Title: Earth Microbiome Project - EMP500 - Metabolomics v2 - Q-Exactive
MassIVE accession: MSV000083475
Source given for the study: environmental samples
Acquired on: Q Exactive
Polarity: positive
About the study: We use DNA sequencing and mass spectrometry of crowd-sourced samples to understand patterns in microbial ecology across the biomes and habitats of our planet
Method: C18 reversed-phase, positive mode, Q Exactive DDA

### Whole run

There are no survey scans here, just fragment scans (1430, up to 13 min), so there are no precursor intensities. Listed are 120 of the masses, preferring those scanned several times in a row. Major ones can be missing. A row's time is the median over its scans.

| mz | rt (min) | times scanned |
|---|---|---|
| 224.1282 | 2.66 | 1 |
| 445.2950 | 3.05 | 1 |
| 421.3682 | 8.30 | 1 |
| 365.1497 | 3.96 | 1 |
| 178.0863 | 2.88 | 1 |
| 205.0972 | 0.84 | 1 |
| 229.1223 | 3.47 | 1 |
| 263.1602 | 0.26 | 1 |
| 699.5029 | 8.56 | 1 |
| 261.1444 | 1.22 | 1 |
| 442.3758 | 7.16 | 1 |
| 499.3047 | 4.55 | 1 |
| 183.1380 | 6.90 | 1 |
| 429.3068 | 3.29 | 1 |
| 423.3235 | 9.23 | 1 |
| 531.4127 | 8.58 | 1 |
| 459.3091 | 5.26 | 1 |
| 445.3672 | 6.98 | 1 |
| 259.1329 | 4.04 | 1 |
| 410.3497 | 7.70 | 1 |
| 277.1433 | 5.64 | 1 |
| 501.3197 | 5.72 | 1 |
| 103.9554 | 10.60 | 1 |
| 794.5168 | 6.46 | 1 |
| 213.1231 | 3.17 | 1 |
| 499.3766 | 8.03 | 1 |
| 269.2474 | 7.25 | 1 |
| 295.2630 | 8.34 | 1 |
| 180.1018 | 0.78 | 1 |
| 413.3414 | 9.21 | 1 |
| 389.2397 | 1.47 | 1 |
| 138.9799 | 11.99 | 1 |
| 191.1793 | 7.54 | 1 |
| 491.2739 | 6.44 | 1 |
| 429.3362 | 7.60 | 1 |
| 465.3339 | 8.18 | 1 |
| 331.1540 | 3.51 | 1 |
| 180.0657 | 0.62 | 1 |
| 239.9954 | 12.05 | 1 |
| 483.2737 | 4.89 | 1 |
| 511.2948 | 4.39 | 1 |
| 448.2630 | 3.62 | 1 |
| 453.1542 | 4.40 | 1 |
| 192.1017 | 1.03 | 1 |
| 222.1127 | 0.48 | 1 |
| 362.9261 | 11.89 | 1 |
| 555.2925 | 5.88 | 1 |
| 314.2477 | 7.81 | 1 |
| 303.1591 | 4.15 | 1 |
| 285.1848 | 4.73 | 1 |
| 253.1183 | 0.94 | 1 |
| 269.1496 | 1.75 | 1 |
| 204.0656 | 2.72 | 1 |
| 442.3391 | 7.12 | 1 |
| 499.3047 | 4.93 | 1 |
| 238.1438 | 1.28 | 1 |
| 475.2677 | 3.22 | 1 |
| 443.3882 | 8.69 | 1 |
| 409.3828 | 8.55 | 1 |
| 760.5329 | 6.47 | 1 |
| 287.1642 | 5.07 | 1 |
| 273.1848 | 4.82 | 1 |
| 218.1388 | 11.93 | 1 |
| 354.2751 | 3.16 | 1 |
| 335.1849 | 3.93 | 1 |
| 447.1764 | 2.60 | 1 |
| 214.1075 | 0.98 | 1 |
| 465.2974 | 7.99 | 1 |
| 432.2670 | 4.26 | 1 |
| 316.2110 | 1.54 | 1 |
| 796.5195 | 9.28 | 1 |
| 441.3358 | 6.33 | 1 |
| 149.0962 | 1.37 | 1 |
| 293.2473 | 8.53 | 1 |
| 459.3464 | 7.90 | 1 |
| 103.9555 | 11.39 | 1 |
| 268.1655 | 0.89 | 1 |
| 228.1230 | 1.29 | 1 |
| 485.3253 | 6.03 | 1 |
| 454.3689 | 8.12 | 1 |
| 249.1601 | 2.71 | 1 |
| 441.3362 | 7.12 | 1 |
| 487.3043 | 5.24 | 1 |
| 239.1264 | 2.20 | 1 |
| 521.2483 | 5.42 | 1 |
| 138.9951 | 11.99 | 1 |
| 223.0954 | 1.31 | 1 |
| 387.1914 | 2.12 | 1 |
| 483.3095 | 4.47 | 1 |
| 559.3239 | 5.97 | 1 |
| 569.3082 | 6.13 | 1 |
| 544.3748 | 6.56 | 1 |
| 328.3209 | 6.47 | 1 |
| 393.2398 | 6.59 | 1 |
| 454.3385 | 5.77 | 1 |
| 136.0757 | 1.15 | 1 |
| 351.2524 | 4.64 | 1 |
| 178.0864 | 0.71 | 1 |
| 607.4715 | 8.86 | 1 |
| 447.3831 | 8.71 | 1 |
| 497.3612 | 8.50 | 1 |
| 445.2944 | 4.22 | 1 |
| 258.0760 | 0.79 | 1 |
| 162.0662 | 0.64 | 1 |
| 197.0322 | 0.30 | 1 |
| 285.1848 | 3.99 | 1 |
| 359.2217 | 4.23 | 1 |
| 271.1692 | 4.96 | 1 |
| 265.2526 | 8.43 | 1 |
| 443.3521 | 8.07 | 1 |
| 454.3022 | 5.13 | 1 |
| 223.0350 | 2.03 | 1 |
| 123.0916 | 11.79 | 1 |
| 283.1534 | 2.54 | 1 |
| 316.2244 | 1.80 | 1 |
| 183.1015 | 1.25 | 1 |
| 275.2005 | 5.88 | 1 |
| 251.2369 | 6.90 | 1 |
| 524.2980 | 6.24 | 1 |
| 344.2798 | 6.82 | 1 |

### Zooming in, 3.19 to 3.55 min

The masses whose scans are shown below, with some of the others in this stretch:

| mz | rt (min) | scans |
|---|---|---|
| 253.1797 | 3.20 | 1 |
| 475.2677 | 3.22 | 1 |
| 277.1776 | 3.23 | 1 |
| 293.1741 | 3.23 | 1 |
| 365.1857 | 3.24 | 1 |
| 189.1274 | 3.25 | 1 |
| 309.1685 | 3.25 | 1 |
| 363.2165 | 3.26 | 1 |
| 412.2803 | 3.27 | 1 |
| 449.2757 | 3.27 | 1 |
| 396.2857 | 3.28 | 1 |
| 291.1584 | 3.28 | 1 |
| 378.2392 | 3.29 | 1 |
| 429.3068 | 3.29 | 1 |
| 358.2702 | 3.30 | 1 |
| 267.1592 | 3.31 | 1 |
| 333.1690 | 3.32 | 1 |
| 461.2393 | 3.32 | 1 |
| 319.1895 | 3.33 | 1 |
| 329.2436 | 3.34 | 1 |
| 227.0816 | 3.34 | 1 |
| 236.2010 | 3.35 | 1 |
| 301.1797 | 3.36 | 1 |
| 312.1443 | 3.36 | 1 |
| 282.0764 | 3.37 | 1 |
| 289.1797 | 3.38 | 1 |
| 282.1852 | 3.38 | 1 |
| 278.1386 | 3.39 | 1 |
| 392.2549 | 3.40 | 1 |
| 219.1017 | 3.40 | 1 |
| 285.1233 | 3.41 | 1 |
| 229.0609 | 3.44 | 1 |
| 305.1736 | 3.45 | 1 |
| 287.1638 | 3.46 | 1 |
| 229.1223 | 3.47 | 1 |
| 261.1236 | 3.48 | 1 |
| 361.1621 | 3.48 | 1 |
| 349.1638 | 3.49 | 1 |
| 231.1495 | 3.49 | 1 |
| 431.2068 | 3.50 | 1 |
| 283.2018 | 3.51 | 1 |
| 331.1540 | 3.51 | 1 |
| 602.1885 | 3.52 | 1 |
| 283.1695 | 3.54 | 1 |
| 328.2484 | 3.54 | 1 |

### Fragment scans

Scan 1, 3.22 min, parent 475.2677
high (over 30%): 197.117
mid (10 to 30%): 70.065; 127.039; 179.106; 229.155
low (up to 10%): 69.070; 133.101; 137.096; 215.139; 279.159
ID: Ranked ion formulas (unconfirmed): C26H36N4NaO3+ 0.09. Low-mass fragments fit 137.096 C9H13O+, 127.039 C6H7O3+, 70.065 C4H8N+, 69.070 C5H9+.

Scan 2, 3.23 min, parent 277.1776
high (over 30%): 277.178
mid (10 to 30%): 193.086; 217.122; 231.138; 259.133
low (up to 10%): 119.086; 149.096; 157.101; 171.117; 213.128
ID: Low-mass fragments fit 171.117 C13H15+, 157.101 C12H13+, 149.096 C10H13O+.

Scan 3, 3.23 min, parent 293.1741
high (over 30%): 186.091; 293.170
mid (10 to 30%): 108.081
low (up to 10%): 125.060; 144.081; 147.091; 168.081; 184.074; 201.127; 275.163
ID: Tentative composition C17H25O4+. A better scan would help confirm this. Some main peaks are unassigned, so the spectrum may be mixed.

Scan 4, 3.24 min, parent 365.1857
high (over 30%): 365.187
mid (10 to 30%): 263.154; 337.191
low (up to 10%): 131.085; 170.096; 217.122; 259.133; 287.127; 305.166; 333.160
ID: Tentative composition C22H25N2O3+. (p = 0.56).
Fragment ions:
- 365.187 C22H25N2O3+ precursor
- 337.191 C21H25N2O2+
- 333.160 C21H21N2O2+
- 305.166 C20H21N2O+
- 263.154 C18H19N2+
- 259.133 C16H19O3+
- 217.122 C14H17O2+
- 170.096 C12H12N+
- 131.085 C10H11+

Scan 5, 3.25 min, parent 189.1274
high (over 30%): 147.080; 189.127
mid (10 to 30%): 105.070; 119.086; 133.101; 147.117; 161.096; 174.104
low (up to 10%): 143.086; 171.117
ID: Composition C13H17O+; not identified further. (p = 1.00).
Fragment ions:
- 189.127 C13H17O+ precursor
- 174.104 C12H14O+•
- 171.117 C13H15+
- 161.096 C11H13O+
- 147.080 C10H11O+
- 143.086 C11H11+
- 119.086 C9H11+
- 105.070 C8H9+

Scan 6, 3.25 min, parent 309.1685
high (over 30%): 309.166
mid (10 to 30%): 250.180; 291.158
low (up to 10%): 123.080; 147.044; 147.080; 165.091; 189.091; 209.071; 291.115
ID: Mass differences fit H2O to 291.158. Low-mass fragments fit 123.080 C8H11O+.

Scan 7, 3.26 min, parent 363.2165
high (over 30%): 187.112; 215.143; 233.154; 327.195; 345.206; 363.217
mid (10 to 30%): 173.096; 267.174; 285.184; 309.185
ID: Ion C21H31O5+, likely [M+H]+ of C21H30O5; structure open. (p = 0.83).
Fragment ions:
- 363.217 C21H31O5+ precursor
- 345.206 C21H29O4+
- 327.195 C21H27O3+
- 309.185 C21H25O2+
- 285.184 C19H25O2+
- 267.174 C19H23O+
- 233.154 C15H21O2+
- 215.143 C15H19O+
- 187.112 C13H15O+
- 173.096 C12H13O+

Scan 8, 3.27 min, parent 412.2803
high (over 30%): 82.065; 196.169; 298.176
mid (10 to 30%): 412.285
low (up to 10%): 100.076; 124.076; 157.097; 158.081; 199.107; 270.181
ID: Ion C21H38N3O5+, likely [M+H]+ of C21H37N3O5; structure open. (p = 0.76).
Fragment ions:
- 412.285 C21H38N3O5+ precursor
- 298.176 C14H24N3O4+
- 270.181 C13H24N3O3+
- 199.107 C9H15N2O3+
- 196.169 C12H22NO+
- 158.081 C7H12NO3+
- 157.097 C7H13N2O2+
- 124.076 C7H10NO+
- 100.076 C5H10NO+
- 82.065 C5H8N+

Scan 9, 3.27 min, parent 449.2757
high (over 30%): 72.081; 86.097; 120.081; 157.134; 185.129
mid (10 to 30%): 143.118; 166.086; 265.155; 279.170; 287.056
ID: Ion C23H37N4O5+, likely [M+H]+ of C23H36N4O5; structure open. (p = 0.95). Class: Polypeptides.
Fragment ions:
- 279.170 C15H23N2O3+
- 265.155 C14H21N2O3+
- 185.129 C9H17N2O2+
- 166.086 C9H12NO2+
- 157.134 C8H17N2O+
- 143.118 C7H15N2O+
- 120.081 C8H10N+
- 86.097 C5H12N+
- 72.081 C4H10N+

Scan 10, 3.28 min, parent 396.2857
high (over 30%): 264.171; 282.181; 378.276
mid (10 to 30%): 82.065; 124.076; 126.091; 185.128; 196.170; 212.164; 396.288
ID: Ion C21H38N3O4+, likely [M+H]+ of C21H37N3O4; structure open. (p = 0.82).
Fragment ions:
- 396.288 C21H38N3O4+ precursor
- 378.276 C21H36N3O3+
- 282.181 C14H24N3O3+
- 264.171 C14H22N3O2+
- 212.164 C12H22NO2+
- 196.170 C12H22NO+
- 185.128 C9H17N2O2+
- 126.091 C7H12NO+
- 124.076 C7H10NO+
- 82.065 C5H8N+

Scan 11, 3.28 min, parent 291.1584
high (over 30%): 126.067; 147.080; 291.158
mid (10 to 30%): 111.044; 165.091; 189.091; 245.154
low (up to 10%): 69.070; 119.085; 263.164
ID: Composition C17H23O4+; not identified further. (p = 0.92).
Fragment ions:
- 291.158 C17H23O4+ precursor
- 263.164 C16H23O3+
- 245.154 C16H21O2+
- 189.091 C12H13O2+
- 165.091 C10H13O2+
- 147.080 C10H11O+
- 119.085 C9H11+
- 111.044 C6H7O2+
- 69.070 C5H9+

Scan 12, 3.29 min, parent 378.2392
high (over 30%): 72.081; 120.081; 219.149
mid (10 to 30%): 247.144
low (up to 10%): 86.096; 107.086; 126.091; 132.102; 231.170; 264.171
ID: [M+H]+ of C20H31N3O4; a weak lead is Phe-Leu-Val, CC(C)CC(NC(=O)C(N)Cc1ccccc1)C(=O)NC(C(=O)O)C(C)C or something close to it. (p = 0.53). Class: Polypeptides.
Fragment ions:
- 264.171 C14H22N3O2+
- 247.144 C14H19N2O2+
- 231.170 C11H23N2O3+
- 219.149 C13H19N2O+
- 120.081 C8H10N+
- 86.096 C5H12N+
- 72.081 C4H10N+

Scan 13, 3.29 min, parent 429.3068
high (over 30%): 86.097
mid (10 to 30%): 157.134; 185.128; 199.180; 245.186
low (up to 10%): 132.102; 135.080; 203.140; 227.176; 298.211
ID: Ion C21H41N4O5+, likely [M+H]+ of C21H40N4O5; structure open. (p = 0.96).
Fragment ions:
- 245.186 C12H25N2O3+
- 227.176 C12H23N2O2+
- 203.140 C9H19N2O3+
- 199.180 C11H23N2O+
- 185.128 C9H17N2O2+
- 157.134 C8H17N2O+
- 132.102 C6H14NO2+
- 86.097 C5H12N+

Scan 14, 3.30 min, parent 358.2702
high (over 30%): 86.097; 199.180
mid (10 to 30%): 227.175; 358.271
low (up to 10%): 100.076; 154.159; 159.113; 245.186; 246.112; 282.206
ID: Ion C18H36N3O4+, likely [M+H]+ of C18H35N3O4; structure open. (p = 0.96).
Chance of each structure for C18H35N3O4 [M+H]+:
- Leu-leu-leu, CC(C)CC(N)C(=O)NC(CC(C)C)C(=O)NC(CC(C)C)C(=O)O, p=15%
- Ile-Ile-Ile, CCC(C)C(N)C(=O)NC(C(=O)NC(C(=O)O)C(C)CC)C(C)CC, p=4%
- none of these, p=81%
Fragment ions:
- 358.271 C18H36N3O4+ precursor
- 245.186 C12H25N2O3+
- 227.175 C12H23N2O2+
- 199.180 C11H23N2O+
- 154.159 C10H20N+
- 100.076 C5H10NO+
- 86.097 C5H12N+

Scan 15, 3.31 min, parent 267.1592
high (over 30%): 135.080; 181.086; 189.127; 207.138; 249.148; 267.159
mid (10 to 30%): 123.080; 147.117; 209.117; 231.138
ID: Composition C15H23O4+; not identified further. (p = 1.00).
Fragment ions:
- 267.159 C15H23O4+ precursor
- 249.148 C15H21O3+
- 231.138 C15H19O2+
- 209.117 C12H17O3+
- 207.138 C13H19O2+
- 189.127 C13H17O+
- 181.086 C10H13O3+
- 135.080 C9H11O+
- 123.080 C8H11O+

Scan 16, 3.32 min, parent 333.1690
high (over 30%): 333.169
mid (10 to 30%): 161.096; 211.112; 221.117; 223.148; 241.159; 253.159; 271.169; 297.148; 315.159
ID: Composition C19H25O5+; not identified further. (p = 0.99).
Fragment ions:
- 333.169 C19H25O5+ precursor
- 315.159 C19H23O4+
- 297.148 C19H21O3+
- 271.169 C18H23O2+
- 253.159 C18H21O+
- 241.159 C17H21O+
- 223.148 C17H19+
- 221.117 C13H17O3+
- 211.112 C15H15O+
- 161.096 C11H13O+

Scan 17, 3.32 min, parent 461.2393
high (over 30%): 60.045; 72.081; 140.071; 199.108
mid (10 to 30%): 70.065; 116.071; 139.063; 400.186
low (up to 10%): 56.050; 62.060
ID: Composition C23H33N4O6+; not identified further. Another ion of the same compound would help confirm this. (p = 0.93).
Fragment ions:
- 400.186 C21H26N3O5+
- 199.108 C9H15N2O3+
- 140.071 C7H10NO2+
- 139.063 C7H9NO2+•
- 116.071 C5H10NO2+
- 72.081 C4H10N+
- 70.065 C4H8N+
- 62.060 C2H8NO+
- 60.045 C2H6NO+
- 56.050 C3H6N+

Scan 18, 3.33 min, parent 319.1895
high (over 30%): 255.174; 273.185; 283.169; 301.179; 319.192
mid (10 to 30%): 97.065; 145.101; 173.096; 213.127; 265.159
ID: Composition C19H27O4+; not identified further. (p = 0.97).
Chance of each structure for C19H26O4 [M+H]+:
- CC12CCC3C(CC(=O)C4(O)C5OC5CCC34C)C1CCC2=O, p=7%
- CC12CCC3C(CC(=O)C4(O)CC(=O)CCC34C)C1CCC2=O, p=3%
- none of these, p=90%
Fragment ions:
- 319.192 C19H27O4+ precursor
- 301.179 C19H25O3+
- 283.169 C19H23O2+
- 273.185 C18H25O2+
- 265.159 C19H21O+
- 255.174 C18H23O+
- 213.127 C15H17O+
- 173.096 C12H13O+
- 97.065 C6H9O+

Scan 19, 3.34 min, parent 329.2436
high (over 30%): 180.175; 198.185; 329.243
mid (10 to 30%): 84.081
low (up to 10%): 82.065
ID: Ion C17H33N2O4+, likely [M+H]+ of C17H32N2O4; structure open. (p = 0.75).
Fragment ions:
- 329.243 C17H33N2O4+ precursor
- 198.185 C12H24NO+
- 180.175 C12H22N+
- 84.081 C5H10N+

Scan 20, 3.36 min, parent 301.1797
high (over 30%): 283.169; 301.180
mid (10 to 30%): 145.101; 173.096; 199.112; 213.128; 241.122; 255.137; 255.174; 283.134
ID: Composition C19H25O3+; not identified further. (p = 1.00).
Fragment ions:
- 301.180 C19H25O3+ precursor
- 283.169 C19H23O2+
- 255.174 C18H23O+
- 255.137 C17H19O2+
- 241.122 C16H17O2+
- 213.128 C15H17O+
- 199.112 C14H15O+
- 173.096 C12H13O+

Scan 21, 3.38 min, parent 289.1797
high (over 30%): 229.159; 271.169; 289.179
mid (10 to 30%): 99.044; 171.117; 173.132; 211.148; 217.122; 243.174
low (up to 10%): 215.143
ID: Composition C18H25O3+; not identified further. (p = 1.00).
Fragment ions:
- 289.179 C18H25O3+ precursor
- 271.169 C18H23O2+
- 243.174 C17H23O+
- 229.159 C16H21O+
- 217.122 C14H17O2+
- 215.143 C15H19O+
- 211.148 C16H19+
- 171.117 C13H15+
- 99.044 C5H7O2+

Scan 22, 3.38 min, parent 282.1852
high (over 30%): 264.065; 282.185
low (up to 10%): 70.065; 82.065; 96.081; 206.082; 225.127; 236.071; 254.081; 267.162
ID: Low-mass fragments fit 82.065 C5H8N+, 70.065 C4H8N+.

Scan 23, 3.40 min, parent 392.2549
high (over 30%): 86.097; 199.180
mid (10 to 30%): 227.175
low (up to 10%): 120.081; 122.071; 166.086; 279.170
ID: [M+H]+ of C21H33N3O4; a weak lead is Leu-Leu-Phe, CC(C)CC(N)C(=O)NC(CC(C)C)C(=O)NC(Cc1ccccc1)C(=O)O or something close to it. (p = 0.52). Class: Polypeptides.
Chance of each structure for C21H33N3O4 [M+H]+:
- Leu-Leu-Phe, CC(C)CC(N)C(=O)NC(CC(C)C)C(=O)NC(Cc1ccccc1)C(=O)O, p=21%
- Ile-Leu-Phe, CCC(C)C(N)C(=O)NC(CC(C)C)C(=O)NC(Cc1ccccc1)C(=O)O, p=5%
- Leu-Ile-Phe, CCC(C)C(NC(=O)C(N)CC(C)C)C(=O)NC(Cc1ccccc1)C(=O)O, p=5%
- Ile-Ile-Phe, CCC(C)C(N)C(=O)NC(C(=O)NC(Cc1ccccc1)C(=O)O)C(C)CC, p=4%
- none of these, p=65%
Fragment ions:
- 227.175 C12H23N2O2+
- 199.180 C11H23N2O+
- 120.081 C8H10N+
- 86.097 C5H12N+

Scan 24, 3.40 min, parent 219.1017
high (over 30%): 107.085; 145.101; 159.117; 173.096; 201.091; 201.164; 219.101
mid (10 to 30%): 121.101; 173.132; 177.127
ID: Composition C13H15O3+; not identified further. (p = 1.00).
Fragment ions:
- 219.101 C13H15O3+ precursor
- 201.091 C13H13O2+
- 173.096 C12H13O+
- 107.085 C8H11+

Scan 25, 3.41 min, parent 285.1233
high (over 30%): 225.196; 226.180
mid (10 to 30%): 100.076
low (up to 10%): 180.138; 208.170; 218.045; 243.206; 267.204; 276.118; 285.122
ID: Composition C16H17N2O3+; not identified further. A better scan would help confirm this.

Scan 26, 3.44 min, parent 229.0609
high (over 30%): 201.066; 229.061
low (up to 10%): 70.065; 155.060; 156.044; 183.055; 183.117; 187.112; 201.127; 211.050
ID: Ion C12H9N2O3+, likely [M+H]+ of C12H8N2O3; structure open. (p = 0.90).
Chance of each structure for C12H8N2O3 [M+H]+:
- 1-hydroxy-9H-pyrido[3,4-b]indole-3-carboxylic acid, O=C(O)c1cc2c([nH]c3ccccc32)c(O)n1, p=15%
- 4-oxo-1,5-dihydropyrido[3,2-b]indole-2-carboxylic acid, O=C(O)c1cc(=O)c2[nH]c3ccccc3c2[nH]1, p=3%
- none of these, p=82%
Fragment ions:
- 229.061 C12H9N2O3+ precursor
- 211.050 C12H7N2O2+
- 201.066 C11H9N2O2+
- 183.055 C11H7N2O+
- 156.044 C10H6NO+
- 155.060 C10H7N2+

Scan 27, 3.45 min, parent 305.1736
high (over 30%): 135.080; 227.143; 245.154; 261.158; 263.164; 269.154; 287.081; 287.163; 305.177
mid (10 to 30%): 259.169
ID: Mass differences fit H2O to 287.163, 2 H2O to 269.154, C2H2O to 263.164, CH2O2 to 259.169. Low-mass fragments fit 135.080 C9H11O+.

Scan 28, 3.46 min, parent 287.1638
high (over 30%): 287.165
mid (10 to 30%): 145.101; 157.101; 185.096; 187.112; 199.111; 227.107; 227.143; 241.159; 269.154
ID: The ion is best explained as C18H23O3+.
Fragment ions:
- 287.165 C18H23O3+ precursor
- 269.154 C18H21O2+
- 241.159 C17H21O+
- 227.143 C16H19O+
- 227.107 C15H15O2+
- 199.111 C14H15O+
- 187.112 C13H15O+
- 185.096 C13H13O+
- 157.101 C12H13+

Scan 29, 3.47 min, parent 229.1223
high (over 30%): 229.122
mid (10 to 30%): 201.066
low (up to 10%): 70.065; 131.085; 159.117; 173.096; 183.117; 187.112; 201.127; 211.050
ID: Mass differences fit CO to 201.127, C2H2O to 187.112, CH2O2 to 183.117. Low-mass fragments fit 131.085 C10H11+, 70.065 C4H8N+.

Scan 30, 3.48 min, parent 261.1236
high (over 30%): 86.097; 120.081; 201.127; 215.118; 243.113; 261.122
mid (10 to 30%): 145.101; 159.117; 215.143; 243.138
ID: [M+H]+ of C14H16N2O3; a weak lead is cyclo(-L-Phe-D-6-Hyp), O=C1C(Cc2ccccc2)N=C(O)C2(O)CCCN12 or something close to it. (p = 0.56).
Chance of each structure for C14H16N2O3 [M+H]+:
- cyclo(-L-Phe-D-6-Hyp), O=C1C(Cc2ccccc2)N=C(O)C2(O)CCCN12, p=39%
- 3S-hydroxylcyclo(S-Pro-S-Phe), O=C1NC(Cc2ccccc2)C(=O)N2C(O)CCC12, p=20%
- cyclo(Phe-4-Hyp), O=C1C(Cc2ccccc2)N=C(O)C2CC(O)CN12, p=7%
- Penicillatide B, O=C1NC(O)(Cc2ccccc2)C(=O)N2CCCC12, p=6%
- O=C1NC(Cc2ccccc2)C(=O)N2CCC(O)C12, p=4%
- none of these, p=24%
Fragment ions:
- 261.122 C14H17N2O3+ precursor
- 243.113 C14H15N2O2+
- 215.118 C13H15N2O+
- 120.081 C8H10N+
- 86.097 C5H12N+

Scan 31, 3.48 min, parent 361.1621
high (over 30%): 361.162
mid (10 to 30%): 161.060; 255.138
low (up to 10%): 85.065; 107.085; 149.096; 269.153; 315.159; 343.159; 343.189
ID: Tentative composition C18H26NaO6+. (p = 0.55).
Fragment ions:
- 361.162 C18H26NaO6+ precursor
- 269.153 C18H21O2+
- 255.138 C17H19O2+
- 161.060 C10H9O2+
- 149.096 C10H13O+
- 107.085 C8H11+
- 85.065 C5H9O+

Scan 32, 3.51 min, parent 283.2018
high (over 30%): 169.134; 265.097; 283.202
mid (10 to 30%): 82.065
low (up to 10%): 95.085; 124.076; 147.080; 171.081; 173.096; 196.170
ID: Tentative composition C15H27N2O3+. A better scan would help confirm this.

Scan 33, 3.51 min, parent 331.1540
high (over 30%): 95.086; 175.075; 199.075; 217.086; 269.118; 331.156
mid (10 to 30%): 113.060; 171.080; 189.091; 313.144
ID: Composition C19H23O5+; not identified further. (p = 1.00).
Fragment ions:
- 331.156 C19H23O5+ precursor
- 313.144 C19H21O4+
- 269.118 C17H17O3+
- 217.086 C13H13O3+
- 199.075 C13H11O2+
- 189.091 C12H13O2+
- 175.075 C11H11O2+
- 171.080 C12H11O+
- 113.060 C6H9O2+
- 95.086 C7H11+

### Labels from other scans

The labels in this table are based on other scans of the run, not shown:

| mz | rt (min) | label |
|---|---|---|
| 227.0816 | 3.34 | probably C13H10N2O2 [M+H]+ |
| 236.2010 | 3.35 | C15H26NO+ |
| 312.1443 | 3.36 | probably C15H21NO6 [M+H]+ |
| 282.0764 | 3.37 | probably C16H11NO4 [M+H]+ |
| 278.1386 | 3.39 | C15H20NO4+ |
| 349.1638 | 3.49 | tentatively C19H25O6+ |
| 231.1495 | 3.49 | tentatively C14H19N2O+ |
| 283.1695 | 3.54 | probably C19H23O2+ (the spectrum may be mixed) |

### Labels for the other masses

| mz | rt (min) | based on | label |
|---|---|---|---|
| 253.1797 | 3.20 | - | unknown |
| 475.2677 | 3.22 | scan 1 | unknown |
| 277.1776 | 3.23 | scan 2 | unknown |
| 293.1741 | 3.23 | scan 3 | tentatively C17H25O4+ (the spectrum may be mixed) |
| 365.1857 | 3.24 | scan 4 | tentatively C22H25N2O3+ |
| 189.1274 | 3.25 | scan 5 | C13H17O+ |
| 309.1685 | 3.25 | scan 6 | unknown |
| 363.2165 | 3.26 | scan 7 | probably C21H30O5 [M+H]+ |
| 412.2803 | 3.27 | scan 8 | probably C21H37N3O5 [M+H]+ |
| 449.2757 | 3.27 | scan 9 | probably C23H36N4O5 [M+H]+ |
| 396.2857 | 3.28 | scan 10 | probably C21H37N3O4 [M+H]+ |
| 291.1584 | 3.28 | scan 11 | C17H23O4+ |
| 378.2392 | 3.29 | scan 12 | tentatively Phe-Leu-Val or an isomer, C20H31N3O4 [M+H]+ |
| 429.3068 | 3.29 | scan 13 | probably C21H40N4O5 [M+H]+ |
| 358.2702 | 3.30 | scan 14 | probably C18H35N3O4 [M+H]+ |
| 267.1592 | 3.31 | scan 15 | C15H23O4+ |
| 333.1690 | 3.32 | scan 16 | C19H25O5+ |
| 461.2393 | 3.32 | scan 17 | probably C23H33N4O6+ |
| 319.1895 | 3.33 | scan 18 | C19H27O4+ |
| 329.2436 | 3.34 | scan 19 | probably C17H32N2O4 [M+H]+ |
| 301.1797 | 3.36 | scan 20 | C19H25O3+ |
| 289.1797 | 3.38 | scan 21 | C18H25O3+ |
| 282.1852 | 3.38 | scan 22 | unknown |
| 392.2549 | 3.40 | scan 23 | tentatively Leu-Leu-Phe or an isomer, C21H33N3O4 [M+H]+ |
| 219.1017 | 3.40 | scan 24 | C13H15O3+ |
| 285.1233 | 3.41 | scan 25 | probably C16H17N2O3+ |
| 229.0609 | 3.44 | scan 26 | probably C12H8N2O3 [M+H]+ |
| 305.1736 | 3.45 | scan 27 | unknown |
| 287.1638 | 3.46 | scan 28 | C18H23O3+ |
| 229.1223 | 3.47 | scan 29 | unknown |
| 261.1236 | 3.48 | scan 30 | tentatively cyclo(-L-Phe-D-6-Hyp) or an isomer, C14H16N2O3 [M+H]+ |
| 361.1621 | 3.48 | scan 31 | tentatively C18H26NaO6+ |
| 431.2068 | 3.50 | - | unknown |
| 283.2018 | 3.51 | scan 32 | tentatively C15H27N2O3+ |
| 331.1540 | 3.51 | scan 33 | C19H23O5+ |
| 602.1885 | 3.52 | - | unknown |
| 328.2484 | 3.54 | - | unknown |